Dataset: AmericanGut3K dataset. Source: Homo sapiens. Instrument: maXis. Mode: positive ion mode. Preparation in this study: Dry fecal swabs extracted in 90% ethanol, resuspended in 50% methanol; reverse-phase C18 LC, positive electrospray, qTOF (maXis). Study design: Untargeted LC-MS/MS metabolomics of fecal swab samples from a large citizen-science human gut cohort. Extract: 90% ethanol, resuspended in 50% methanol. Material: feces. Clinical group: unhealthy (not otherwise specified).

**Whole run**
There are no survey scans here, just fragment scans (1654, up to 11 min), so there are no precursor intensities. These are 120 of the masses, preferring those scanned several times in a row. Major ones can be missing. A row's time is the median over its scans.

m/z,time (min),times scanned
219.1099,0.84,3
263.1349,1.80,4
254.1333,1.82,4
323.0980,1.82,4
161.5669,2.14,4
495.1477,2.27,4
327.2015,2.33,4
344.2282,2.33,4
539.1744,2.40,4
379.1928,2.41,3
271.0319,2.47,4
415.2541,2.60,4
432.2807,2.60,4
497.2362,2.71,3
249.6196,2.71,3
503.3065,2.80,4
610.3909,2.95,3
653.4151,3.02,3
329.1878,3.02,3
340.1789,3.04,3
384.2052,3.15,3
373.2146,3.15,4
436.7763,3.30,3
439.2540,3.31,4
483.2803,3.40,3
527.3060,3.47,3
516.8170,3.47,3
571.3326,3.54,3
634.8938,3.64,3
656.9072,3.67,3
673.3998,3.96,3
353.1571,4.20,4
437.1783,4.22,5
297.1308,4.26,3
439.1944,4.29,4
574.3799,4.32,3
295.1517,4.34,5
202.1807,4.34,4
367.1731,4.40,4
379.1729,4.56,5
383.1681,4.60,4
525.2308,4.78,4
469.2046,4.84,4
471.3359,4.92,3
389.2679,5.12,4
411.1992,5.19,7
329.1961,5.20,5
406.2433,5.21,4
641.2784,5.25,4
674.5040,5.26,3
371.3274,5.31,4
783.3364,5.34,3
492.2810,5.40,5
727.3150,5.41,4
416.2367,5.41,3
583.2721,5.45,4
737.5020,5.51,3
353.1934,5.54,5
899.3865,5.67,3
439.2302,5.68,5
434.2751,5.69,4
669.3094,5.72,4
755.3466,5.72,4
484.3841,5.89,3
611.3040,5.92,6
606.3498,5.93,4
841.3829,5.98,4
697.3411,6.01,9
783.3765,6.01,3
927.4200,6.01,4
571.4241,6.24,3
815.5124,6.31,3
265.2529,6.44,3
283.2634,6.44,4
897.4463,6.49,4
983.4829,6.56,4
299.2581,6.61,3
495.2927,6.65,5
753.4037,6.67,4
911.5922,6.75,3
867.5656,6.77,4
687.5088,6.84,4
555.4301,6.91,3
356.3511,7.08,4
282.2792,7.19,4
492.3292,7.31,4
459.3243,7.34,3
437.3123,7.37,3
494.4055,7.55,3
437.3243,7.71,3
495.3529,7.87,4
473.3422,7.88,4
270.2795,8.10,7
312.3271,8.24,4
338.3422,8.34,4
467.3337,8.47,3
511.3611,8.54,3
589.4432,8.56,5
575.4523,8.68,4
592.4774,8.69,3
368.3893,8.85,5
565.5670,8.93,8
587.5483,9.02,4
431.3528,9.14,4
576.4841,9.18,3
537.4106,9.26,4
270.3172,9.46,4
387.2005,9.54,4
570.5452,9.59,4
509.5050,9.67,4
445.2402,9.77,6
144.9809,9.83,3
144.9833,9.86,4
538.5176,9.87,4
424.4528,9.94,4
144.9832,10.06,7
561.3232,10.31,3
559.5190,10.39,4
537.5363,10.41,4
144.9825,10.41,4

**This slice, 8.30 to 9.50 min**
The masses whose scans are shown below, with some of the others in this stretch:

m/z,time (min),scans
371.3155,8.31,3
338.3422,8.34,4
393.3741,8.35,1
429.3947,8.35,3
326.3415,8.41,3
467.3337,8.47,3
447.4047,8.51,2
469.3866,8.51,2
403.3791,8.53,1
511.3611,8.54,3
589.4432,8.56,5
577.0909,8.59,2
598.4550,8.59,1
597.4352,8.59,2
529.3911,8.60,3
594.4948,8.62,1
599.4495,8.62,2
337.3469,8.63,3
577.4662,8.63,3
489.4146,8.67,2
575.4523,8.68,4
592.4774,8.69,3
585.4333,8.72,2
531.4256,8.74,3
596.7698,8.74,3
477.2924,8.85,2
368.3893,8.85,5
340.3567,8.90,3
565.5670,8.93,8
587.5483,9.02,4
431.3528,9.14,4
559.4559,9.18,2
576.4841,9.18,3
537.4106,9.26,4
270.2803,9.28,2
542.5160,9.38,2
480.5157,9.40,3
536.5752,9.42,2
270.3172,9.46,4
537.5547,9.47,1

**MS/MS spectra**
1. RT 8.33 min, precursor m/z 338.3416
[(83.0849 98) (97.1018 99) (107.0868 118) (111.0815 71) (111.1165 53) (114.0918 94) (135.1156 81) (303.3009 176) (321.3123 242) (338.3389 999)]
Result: Ion formula C22H44NO+; adduct and structure open. This scan alone may not settle the call.

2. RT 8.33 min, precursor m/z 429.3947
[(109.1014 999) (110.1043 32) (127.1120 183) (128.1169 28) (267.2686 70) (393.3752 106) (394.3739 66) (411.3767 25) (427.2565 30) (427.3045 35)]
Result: Best ion formula, uncertain: C26H53O4+. This scan alone may not settle the call. Confidence 0.81.
Peak formulas, by exact mass:
109.1014 C8H13+
127.1120 C8H15O+
267.2686 C18H35O+ (loss of C8H18O3)

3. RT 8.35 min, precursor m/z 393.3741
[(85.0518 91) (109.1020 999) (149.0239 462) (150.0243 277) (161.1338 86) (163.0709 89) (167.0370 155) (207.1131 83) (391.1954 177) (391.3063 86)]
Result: Best ion formula, uncertain: C26H49O2+. This scan alone may not settle the call.

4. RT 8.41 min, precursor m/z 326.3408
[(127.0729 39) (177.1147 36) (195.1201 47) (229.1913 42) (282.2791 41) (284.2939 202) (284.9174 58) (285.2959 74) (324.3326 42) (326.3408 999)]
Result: Best ion formula, uncertain: C21H44NO+.

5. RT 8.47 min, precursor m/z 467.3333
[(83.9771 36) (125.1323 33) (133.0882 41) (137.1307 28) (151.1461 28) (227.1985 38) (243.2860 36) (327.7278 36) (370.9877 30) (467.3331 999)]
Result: Best ion formula, uncertain: C27H47O6+. This scan alone may not settle the call.

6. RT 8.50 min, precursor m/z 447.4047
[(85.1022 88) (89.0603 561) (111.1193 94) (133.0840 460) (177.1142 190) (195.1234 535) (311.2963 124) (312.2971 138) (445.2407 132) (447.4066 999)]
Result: Best ion formula, uncertain: C26H55O5+. This scan alone may not settle the call.

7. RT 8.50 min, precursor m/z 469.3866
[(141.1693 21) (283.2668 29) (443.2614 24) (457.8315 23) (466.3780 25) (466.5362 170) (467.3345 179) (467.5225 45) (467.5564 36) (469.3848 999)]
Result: Best ion formula, uncertain: C26H54NaO5+. This ion alone may not settle the call.

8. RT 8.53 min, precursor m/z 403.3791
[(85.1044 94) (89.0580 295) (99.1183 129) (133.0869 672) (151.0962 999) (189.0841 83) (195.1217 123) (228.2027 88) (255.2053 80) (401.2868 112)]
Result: Ion formula C24H51O4+; adduct and structure open. This scan alone may not settle the call.

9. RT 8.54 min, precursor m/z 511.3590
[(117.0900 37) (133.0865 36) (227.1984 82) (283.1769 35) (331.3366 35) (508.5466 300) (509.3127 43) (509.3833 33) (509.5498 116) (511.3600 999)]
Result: Best ion formula, uncertain: C27H52NaO7+. This ion alone may not settle the call.

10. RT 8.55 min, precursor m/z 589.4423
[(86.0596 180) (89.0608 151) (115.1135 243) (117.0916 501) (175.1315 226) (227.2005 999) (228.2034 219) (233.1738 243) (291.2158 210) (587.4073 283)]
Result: Best ion formula, uncertain: C36H61O6+. This scan alone may not settle the call. Confidence 0.55.
Peak formulas, by exact mass:
117.0916 C6H13O2+
175.1315 C9H19O3+
227.2005 C14H27O2+
233.1738 C12H25O4+
291.2158 C15H31O5+

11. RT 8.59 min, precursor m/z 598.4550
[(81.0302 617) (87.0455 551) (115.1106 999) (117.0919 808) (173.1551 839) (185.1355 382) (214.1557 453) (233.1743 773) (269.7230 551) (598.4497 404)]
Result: Best ion formula, uncertain: C30H64NO10+. This scan alone may not settle the call.

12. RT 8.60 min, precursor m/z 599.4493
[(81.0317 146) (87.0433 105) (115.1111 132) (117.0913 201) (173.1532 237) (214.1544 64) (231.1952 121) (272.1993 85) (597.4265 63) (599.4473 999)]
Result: Best ion formula, uncertain: C32H64NaO8+. This scan alone may not settle the call. Confidence 0.74.
Peak formulas, by exact mass:
81.0317 C3H6NaO+
87.0433 C4H7O2+
115.1111 C7H15O+
117.0913 C6H13O2+
173.1532 C10H21O2+
231.1952 C13H27O3+
599.4473 precursor

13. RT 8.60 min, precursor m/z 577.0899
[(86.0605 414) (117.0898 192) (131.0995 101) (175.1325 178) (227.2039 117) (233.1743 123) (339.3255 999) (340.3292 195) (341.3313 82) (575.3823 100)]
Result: By mass alone: 86.0605 C4H8NO+.

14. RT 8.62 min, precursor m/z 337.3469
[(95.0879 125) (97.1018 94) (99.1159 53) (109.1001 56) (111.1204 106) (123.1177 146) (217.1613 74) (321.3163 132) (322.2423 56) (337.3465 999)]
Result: Ion formula C23H45O+; adduct and structure open. This scan alone may not settle the call.

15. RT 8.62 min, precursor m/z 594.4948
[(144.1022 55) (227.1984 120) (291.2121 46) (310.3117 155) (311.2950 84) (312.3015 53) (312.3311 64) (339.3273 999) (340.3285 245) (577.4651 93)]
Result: Best ion formula, uncertain: C32H68NO8+. This ion alone may not settle the call. Much of the strong signal is not assigned to this ion.

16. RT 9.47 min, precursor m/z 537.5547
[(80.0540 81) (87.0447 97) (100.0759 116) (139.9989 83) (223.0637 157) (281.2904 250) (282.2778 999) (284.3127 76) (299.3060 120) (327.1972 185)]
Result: By mass alone: 100.0759 C5H10NO+, 87.0447 C4H7O2+.

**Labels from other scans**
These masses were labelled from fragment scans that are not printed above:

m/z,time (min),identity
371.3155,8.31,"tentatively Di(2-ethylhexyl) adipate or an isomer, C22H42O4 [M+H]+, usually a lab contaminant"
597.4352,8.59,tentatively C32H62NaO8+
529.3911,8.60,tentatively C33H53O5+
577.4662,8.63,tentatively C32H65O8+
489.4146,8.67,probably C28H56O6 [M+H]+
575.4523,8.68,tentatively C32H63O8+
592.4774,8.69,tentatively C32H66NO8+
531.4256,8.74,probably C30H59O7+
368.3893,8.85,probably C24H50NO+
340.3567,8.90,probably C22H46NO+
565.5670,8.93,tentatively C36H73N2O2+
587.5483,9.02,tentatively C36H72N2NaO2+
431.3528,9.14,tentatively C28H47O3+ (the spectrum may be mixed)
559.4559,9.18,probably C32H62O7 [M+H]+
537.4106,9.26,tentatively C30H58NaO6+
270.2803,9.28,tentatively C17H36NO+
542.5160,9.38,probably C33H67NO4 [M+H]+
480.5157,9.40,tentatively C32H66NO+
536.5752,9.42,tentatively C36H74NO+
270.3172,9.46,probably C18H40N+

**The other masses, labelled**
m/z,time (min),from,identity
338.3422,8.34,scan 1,probably C22H44NO+
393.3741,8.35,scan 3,tentatively C26H49O2+
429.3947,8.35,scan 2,tentatively C26H53O4+
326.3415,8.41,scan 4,tentatively C21H44NO+
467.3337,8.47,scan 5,tentatively C27H47O6+
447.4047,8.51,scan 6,tentatively C26H55O5+
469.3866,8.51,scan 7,tentatively C26H54NaO5+
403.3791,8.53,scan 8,probably C24H51O4+
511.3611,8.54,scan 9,tentatively C27H52NaO7+
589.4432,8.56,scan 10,tentatively C36H61O6+
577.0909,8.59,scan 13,unknown
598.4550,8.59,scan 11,tentatively C30H64NO10+
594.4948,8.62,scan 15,tentatively C32H68NO8+ (the spectrum may be mixed)
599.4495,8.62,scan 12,tentatively C32H64NaO8+
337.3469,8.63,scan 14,probably C23H45O+
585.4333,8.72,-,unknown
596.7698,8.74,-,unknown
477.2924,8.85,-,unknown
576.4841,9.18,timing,probably [M+NH4]+ of the molecule that gives 559.4559 (C32H62O7)
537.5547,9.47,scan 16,unknown

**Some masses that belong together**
- At 9.18 min, 2 masses probably come from one molecule, C32H62O7: 559.4559 [M+H]+ and 576.4841 [M+NH4]+.